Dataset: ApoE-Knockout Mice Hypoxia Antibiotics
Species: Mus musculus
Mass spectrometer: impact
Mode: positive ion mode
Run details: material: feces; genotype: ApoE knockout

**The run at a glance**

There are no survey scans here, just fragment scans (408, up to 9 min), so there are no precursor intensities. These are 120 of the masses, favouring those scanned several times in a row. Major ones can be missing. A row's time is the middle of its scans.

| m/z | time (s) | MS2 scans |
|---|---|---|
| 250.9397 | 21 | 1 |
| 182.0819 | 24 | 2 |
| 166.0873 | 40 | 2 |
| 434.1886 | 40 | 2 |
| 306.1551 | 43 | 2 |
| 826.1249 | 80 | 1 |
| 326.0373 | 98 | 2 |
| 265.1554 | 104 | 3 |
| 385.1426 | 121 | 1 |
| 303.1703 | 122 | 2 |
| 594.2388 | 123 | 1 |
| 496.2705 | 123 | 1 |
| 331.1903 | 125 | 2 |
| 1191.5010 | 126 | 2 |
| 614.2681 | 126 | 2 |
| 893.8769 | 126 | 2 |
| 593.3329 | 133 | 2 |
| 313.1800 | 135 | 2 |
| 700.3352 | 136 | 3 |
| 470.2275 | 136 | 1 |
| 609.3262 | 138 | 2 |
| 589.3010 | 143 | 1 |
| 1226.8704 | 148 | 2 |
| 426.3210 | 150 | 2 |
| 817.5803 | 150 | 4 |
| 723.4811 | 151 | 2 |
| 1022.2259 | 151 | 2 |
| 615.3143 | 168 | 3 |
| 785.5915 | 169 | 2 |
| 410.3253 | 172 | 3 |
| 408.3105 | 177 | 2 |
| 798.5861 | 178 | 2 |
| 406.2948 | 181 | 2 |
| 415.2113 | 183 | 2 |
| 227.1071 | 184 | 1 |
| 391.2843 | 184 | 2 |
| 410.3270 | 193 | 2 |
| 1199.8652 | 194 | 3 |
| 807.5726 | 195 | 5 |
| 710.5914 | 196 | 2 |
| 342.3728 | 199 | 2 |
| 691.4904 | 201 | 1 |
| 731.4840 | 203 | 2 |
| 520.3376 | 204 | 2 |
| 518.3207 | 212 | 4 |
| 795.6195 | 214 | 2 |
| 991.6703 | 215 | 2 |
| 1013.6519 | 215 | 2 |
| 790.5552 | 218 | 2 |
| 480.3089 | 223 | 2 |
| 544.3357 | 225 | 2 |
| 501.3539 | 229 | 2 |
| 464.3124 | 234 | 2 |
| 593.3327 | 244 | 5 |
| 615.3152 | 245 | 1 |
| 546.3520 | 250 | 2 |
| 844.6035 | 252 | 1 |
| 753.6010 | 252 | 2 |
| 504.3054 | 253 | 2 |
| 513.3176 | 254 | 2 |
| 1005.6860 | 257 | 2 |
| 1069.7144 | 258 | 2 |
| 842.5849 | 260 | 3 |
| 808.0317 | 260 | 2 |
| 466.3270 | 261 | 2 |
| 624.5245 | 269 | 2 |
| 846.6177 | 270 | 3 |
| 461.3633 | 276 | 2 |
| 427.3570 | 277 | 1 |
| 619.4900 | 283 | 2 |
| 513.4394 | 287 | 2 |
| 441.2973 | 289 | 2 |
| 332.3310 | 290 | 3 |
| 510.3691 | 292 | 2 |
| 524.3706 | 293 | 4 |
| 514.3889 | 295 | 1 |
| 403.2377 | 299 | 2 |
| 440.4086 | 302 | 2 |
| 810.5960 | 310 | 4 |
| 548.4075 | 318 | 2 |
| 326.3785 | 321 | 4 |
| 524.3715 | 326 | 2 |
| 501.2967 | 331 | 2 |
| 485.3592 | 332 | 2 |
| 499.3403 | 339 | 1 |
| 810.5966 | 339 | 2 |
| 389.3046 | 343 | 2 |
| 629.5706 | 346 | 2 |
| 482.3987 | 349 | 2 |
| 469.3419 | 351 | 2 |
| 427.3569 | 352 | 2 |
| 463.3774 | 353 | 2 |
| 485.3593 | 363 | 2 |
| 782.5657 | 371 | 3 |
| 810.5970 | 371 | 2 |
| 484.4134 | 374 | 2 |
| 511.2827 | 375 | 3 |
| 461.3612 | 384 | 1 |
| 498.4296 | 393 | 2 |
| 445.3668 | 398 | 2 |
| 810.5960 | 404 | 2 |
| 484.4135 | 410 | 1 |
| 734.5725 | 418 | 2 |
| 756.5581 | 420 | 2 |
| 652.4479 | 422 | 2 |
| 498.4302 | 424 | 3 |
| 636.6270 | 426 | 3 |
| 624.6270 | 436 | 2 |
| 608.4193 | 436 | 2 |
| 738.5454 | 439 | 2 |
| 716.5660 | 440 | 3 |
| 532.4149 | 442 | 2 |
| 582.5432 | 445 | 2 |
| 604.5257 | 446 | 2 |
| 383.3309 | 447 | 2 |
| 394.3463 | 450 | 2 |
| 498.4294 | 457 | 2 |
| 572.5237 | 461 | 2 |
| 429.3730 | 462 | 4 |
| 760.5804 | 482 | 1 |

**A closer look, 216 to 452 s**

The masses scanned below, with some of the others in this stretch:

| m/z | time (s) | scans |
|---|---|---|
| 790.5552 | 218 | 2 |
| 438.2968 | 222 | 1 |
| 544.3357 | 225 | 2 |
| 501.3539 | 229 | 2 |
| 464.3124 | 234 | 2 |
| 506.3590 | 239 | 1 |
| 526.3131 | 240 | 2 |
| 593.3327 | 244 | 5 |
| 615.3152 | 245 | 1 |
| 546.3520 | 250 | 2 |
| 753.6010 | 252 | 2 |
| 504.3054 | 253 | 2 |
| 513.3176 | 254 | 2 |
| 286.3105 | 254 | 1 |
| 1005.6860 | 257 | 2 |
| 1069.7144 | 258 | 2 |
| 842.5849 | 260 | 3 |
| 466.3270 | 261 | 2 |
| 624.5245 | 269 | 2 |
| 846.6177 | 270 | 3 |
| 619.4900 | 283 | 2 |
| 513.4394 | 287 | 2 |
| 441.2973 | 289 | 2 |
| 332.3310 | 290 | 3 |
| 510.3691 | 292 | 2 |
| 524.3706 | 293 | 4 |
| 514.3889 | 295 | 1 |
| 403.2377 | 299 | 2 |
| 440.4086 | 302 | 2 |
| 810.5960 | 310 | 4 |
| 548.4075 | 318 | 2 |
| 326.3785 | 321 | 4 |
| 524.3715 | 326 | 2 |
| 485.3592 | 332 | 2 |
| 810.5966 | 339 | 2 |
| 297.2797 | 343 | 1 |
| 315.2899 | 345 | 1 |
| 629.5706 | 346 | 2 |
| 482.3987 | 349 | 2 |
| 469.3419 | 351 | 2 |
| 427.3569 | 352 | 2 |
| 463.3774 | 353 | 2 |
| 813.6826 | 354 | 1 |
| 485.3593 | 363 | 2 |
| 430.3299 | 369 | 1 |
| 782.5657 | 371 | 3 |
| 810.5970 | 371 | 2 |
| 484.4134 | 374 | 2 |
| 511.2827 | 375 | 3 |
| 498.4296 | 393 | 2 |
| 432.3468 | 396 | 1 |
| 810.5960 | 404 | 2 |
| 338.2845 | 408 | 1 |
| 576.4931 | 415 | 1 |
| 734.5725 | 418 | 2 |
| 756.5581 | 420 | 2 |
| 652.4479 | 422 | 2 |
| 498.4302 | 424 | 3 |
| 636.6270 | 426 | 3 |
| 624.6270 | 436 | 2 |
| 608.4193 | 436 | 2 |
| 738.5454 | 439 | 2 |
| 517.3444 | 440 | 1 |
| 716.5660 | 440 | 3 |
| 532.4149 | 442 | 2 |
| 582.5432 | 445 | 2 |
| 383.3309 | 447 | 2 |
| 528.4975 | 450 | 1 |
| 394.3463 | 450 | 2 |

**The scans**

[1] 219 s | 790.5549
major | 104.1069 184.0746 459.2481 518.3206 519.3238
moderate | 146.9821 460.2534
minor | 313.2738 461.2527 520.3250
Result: Tentatively the lipid PC 34:2;O2 (C42H80NO10P, [M+H]+). A better scan would help confirm this.
Fragment ions: m/z 104.1069 C5H14NO+; m/z 184.0746 C5H15NO4P+; m/z 313.2738 C19H37O3+; m/z 461.2527 C19H42O10P+

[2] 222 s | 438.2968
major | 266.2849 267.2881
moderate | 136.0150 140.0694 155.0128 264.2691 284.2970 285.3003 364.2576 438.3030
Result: Tentatively the lipid LPE O-16:1 (C21H44NO6P, [M+H]+).
Fragment ions: m/z 264.2691 C18H34N+; m/z 266.2849 C18H36N+ (C3H9O6P lost); m/z 284.2970 C18H38NO+ (C3H7O5P lost); m/z 438.3030 C21H45NO6P+ (precursor)

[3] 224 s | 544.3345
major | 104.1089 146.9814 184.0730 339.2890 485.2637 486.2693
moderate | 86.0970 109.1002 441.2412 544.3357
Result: Likely formula C26H52NO7P ([M+Na]+, ion C26H52NNaO7P+).
Fragment ions: m/z 86.0970 C5H12N+; m/z 146.9814 C2H5NaO4P+; m/z 485.2637 C23H43NaO7P+ (C3H9N lost); m/z 544.3357 C26H52NNaO7P+ (precursor)

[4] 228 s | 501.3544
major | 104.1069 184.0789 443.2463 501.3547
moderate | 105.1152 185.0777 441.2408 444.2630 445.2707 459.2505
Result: Tentative composition C29H50NaO5+. This ion alone may not settle the call. Some main peaks are unassigned, so the spectrum may be mixed.

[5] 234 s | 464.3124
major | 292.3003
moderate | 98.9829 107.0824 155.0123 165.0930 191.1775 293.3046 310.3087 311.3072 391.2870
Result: Probably LPE O-18:2, C23H46NO6P, as [M+H]+.
Fragment ions: m/z 292.3003 C20H38N+ (C3H9O6P lost)

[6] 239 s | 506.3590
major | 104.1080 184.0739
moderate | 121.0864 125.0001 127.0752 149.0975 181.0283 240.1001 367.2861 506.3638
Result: Tentatively the lipid LPC O-18:2 (C26H52NO6P, [M+H]+).
Fragment ions: m/z 104.1080 C5H14NO+; m/z 121.0864 C5H13O3+; m/z 125.0001 C2H6O4P+; m/z 127.0752 C7H11O2+; m/z 149.0975 C10H13O+; m/z 184.0739 C5H15NO4P+; m/z 240.1001 C8H19NO5P+; m/z 506.3638 C26H53NO6P+ (precursor)

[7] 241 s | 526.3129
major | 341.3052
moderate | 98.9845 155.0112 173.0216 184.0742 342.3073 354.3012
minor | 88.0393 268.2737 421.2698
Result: Tentatively the lipid LPS 18:0 (C24H48NO9P, [M+H]+).
Fragment ions: m/z 88.0393 C3H6NO2+; m/z 98.9845 H4O4P+; m/z 155.0112 C3H8O5P+; m/z 173.0216 C3H10O6P+; m/z 184.0742 C5H15NO4P+; m/z 341.3052 C21H41O3+ (C3H8NO6P lost); m/z 354.3012 C21H40NO3+ (C3H9O6P lost)

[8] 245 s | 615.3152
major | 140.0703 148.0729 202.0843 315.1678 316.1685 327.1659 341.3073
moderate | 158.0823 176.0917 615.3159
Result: Likely formula C33H44N4O6 ([M+Na]+, ion C33H44N4NaO6+). Class: Tetrapyrroles and derivatives. A better scan would help confirm this.
Fragment ions: m/z 140.0703 C7H10NO2+; m/z 158.0823 C7H12NO3+; m/z 176.0917 C7H14NO4+; m/z 202.0843 C10H13NNaO2+; m/z 615.3159 C33H44N4NaO6+ (precursor)
Chance of each structure for C33H44N4O6 [M+Na]+: Urobilinogen, CCC1=C(C)C(Cc2[nH]c(Cc3[nH]c(CC4NC(=O)C(C)=C4CC)c(C)c3CCC(=O)O)c(CCC(=O)O)c2C)NC1=O (0.45); CCC1=C(C)C(Cc2[nH]c(Cc3[nH]c(CC4NC(=O)C(CC)=C4C)c(C)c3CCC(=O)O)c(CCC(=O)O)c2C)NC1=O (0.13); not listed (0.42)

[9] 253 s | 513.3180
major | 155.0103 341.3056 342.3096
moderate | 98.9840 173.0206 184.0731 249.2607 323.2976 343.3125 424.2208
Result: Probably LPG 18:0, C24H49O9P, as [M+H]+.
Fragment ions: m/z 98.9840 H4O4P+; m/z 155.0103 C3H8O5P+; m/z 173.0206 C3H10O6P+; m/z 323.2976 C21H39O2+; m/z 341.3056 C21H41O3+ (C3H9O6P lost)

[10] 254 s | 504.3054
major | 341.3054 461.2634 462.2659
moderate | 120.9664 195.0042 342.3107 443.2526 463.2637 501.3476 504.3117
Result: Tentatively the lipid LPE 18:0 (C23H48NO7P, [M+Na]+).
Fragment ions: m/z 195.0042 C3H9NaO6P+; m/z 341.3054 C21H41O3+ (C2H7NNaO4P lost); m/z 443.2526 C21H41NaO6P+ (C2H7NO lost); m/z 461.2634 C21H43NaO7P+ (C2H5N lost); m/z 504.3117 C23H48NNaO7P+ (precursor)

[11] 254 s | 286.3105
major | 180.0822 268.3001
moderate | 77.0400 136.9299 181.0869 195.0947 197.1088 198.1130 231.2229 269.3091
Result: Ion formula C18H40NO+; adduct and structure open. A better scan would help confirm this. Some main peaks are unassigned, so the spectrum may be mixed.

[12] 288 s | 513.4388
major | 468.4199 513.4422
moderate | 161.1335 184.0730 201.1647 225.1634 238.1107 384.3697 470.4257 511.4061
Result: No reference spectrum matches. Tentative formulas, best first: C33H57N2O2+, score 0.12. Mass differences fit CH3NO to 468.4199. By mass alone: 161.1335 C12H17+.

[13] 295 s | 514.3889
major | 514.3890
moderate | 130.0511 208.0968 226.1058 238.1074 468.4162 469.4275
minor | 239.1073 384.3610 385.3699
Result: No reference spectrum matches. No confident formula. By mass alone: 130.0511 C5H8NO3+.

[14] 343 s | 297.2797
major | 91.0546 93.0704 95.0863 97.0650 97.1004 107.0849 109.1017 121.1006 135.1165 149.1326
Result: Ion formula C19H37O2+; adduct and structure open. Class: Fatty Acyls.
Fragment ions: m/z 91.0546 C7H7+; m/z 93.0704 C7H9+; m/z 95.0863 C7H11+; m/z 97.0650 C6H9O+; m/z 107.0849 C8H11+; m/z 109.1017 C8H13+ (C11H24O2 lost); m/z 121.1006 C9H13+; m/z 135.1165 C10H15+; m/z 149.1326 C11H17+

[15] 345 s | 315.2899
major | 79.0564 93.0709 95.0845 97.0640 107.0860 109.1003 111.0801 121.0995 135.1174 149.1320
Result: Tentative composition C19H39O3+. This ion alone may not settle the call.

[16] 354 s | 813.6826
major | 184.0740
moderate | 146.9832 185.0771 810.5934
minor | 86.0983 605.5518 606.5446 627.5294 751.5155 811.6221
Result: Likely formula C47H93N2O6P ([M+H]+, ion C47H94N2O6P+). Class: Sphingolipids.
Fragment ions: m/z 184.0740 C5H15NO4P+

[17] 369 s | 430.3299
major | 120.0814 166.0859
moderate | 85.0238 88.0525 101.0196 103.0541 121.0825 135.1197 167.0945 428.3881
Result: Ion formula C27H44NO3+; adduct and structure open.
Fragment ions: m/z 103.0541 C8H7+; m/z 120.0814 C8H10N+; m/z 166.0859 C9H12NO2+

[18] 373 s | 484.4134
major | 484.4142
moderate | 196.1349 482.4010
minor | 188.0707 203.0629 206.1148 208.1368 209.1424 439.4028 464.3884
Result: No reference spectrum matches. Tentative formulas, best first: C32H54NO2+, score 0.49.

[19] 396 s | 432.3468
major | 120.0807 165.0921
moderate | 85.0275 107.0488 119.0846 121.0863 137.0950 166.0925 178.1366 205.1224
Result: Tentative composition C27H46NO3+.
Fragment ions: m/z 107.0488 C7H7O+; m/z 120.0807 C8H10N+; m/z 165.0921 C10H13O2+; m/z 205.1224 C13H17O2+

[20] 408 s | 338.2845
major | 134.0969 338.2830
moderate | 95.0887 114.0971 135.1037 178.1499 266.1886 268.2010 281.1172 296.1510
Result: Ion formula C24H36N+; adduct and structure open. A better scan would help confirm this.

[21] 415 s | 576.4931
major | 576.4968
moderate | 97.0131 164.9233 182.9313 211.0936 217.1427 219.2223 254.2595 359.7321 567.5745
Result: Tentative composition C34H67NNaO4+. This ion alone may not settle the call.

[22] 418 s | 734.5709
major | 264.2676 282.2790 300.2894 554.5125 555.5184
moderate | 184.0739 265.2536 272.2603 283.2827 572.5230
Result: Ion formula C40H80NO10+; adduct and structure open. Class: Sphingolipids.
Fragment ions: m/z 265.2536 C18H33O+; m/z 272.2603 C16H34NO2+; m/z 282.2790 C18H36NO+; m/z 300.2894 C18H38NO2+

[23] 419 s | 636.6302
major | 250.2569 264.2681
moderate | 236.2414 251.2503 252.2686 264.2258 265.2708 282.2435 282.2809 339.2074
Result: The fragments point to ceramide: Cer 18:1;O2/23:0, C41H81NO3, [M+H]+.
Fragment ions: m/z 252.2686 C17H34N+; m/z 264.2681 C18H34N+; m/z 282.2435 C17H32NO2+; m/z 282.2809 C18H36NO+

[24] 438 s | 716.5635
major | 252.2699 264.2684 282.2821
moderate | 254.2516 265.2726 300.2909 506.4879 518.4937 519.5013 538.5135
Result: Likely formula C40H77NO9 ([M+H]+, ion C40H78NO9+). Class: Sphingolipids.
Fragment ions: m/z 252.2699 C17H34N+; m/z 264.2684 C18H34N+; m/z 300.2909 C18H38NO2+; m/z 506.4879 C37H62+•; m/z 518.4937 C34H64NO2+ (C6H14O7 lost); m/z 538.5135 C38H66O+•

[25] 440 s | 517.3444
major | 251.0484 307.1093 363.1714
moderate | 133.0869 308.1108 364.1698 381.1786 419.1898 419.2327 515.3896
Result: Likely formula C31H49O4P ([M+H]+, ion C31H50O4P+). Class: Organic phosphoric acids and derivatives.
Fragment ions: m/z 307.1093 C16H20O4P+; m/z 363.1714 C20H28O4P+ (C11H22 lost)
Chance of each structure for C31H49O4P [M+H]+: CC(C)OP(=O)(Oc1ccc(C(C)(C)C)cc1C(C)(C)C)Oc1ccc(C(C)(C)C)cc1C(C)(C)C (in silico) (0.14); CCCOP(=O)(Oc1ccc(C(C)(C)C)cc1C(C)(C)C)Oc1ccc(C(C)(C)C)cc1C(C)(C)C (in silico) (0.06); not listed (0.80)

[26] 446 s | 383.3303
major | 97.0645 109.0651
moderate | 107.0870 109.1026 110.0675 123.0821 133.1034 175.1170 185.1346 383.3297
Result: Ion formula C27H43O+; adduct and structure open. Class: Steroids and steroid derivatives.
Fragment ions: m/z 97.0645 C6H9O+; m/z 109.0651 C7H9O+; m/z 109.1026 C8H13+; m/z 383.3297 C27H43O+ (precursor)

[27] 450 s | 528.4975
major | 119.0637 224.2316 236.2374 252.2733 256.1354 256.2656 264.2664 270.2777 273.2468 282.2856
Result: Ion formula C32H66NO4+; adduct and structure open.

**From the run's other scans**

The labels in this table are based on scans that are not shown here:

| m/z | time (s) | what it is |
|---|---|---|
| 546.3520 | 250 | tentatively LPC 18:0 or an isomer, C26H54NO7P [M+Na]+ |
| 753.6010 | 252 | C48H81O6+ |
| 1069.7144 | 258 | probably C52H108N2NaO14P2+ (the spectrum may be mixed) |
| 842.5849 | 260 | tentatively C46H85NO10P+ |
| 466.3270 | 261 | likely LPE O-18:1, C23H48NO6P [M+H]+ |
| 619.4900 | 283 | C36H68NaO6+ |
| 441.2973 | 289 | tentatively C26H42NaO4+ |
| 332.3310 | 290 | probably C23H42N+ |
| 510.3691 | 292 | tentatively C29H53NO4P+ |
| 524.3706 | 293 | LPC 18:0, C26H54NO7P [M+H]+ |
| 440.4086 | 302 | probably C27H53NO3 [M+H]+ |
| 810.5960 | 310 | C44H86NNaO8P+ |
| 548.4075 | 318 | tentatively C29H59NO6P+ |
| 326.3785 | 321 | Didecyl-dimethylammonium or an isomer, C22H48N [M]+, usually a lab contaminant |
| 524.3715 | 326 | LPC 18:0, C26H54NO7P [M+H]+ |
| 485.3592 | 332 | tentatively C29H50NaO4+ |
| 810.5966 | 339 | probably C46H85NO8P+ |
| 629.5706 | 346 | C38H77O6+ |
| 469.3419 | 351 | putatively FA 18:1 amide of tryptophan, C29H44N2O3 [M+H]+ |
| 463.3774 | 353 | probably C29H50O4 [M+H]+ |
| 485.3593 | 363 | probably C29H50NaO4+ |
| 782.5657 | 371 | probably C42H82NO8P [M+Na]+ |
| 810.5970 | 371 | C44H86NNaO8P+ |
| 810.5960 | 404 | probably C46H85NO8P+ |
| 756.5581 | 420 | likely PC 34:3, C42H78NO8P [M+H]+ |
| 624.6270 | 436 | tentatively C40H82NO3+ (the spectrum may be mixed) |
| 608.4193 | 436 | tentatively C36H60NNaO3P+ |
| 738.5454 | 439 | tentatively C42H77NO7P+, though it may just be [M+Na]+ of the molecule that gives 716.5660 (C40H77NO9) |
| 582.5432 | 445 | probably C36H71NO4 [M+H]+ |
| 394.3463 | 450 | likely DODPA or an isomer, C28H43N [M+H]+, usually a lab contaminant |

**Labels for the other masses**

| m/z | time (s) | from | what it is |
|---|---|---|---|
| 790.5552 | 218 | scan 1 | tentatively PC 34:2;O2, C42H80NO10P [M+H]+ |
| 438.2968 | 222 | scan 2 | tentatively LPE O-16:1, C21H44NO6P [M+H]+ |
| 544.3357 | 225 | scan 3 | probably C26H52NO7P [M+Na]+ |
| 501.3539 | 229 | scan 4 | tentatively C29H50NaO5+ (the spectrum may be mixed) |
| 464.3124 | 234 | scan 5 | likely LPE O-18:2, C23H46NO6P [M+H]+ |
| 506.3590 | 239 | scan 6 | tentatively LPC O-18:2, C26H52NO6P [M+H]+ |
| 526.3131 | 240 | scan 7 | tentatively LPS 18:0, C24H48NO9P [M+H]+ |
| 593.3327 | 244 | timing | probably [M+H]+ of the molecule that gives 615.3152 (C33H44N4O6) |
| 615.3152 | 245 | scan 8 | probably C33H44N4O6 [M+Na]+ |
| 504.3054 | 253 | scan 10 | tentatively LPE 18:0, C23H48NO7P [M+Na]+ |
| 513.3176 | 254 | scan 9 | likely LPG 18:0, C24H49O9P [M+H]+ |
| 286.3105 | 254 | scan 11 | probably C18H40NO+ (the spectrum may be mixed) |
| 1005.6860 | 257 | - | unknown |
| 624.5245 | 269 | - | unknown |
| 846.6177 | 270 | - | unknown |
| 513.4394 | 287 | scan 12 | unknown |
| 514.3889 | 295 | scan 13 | unknown |
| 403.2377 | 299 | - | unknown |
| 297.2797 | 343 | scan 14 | C19H37O2+ |
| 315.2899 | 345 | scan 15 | tentatively C19H39O3+ |
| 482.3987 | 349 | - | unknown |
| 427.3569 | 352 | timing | probably [M+H-2H2O]+ of the molecule that gives 463.3774 (C29H50O4) |
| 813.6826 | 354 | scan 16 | probably C47H93N2O6P [M+H]+ |
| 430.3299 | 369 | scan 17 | C27H44NO3+ |
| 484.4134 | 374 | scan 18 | unknown |
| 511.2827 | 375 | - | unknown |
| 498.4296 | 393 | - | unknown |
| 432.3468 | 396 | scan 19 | tentatively C27H46NO3+ |
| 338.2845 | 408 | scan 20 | probably C24H36N+ |
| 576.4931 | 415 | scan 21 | tentatively C34H67NNaO4+ |
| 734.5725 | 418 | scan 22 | C40H80NO10+ |
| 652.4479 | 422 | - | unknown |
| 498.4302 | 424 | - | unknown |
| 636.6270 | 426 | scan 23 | Cer 18:1;O2/23:0, C41H81NO3 [M+H]+ |
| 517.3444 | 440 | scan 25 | probably C31H49O4P [M+H]+ |
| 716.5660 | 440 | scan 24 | probably C40H77NO9 [M+H]+ |
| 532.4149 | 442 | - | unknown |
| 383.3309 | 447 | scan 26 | C27H43O+ |
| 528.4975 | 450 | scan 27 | probably C32H66NO4+ |

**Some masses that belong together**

- At 245 s, 2 masses probably come from one molecule, C33H44N4O6: 615.3152 [M+Na]+ and 593.3327 [M+H]+.
- At 353 s, 2 masses probably come from one molecule, C29H50O4: 463.3774 [M+H]+ and 427.3569 [M+H-2H2O]+.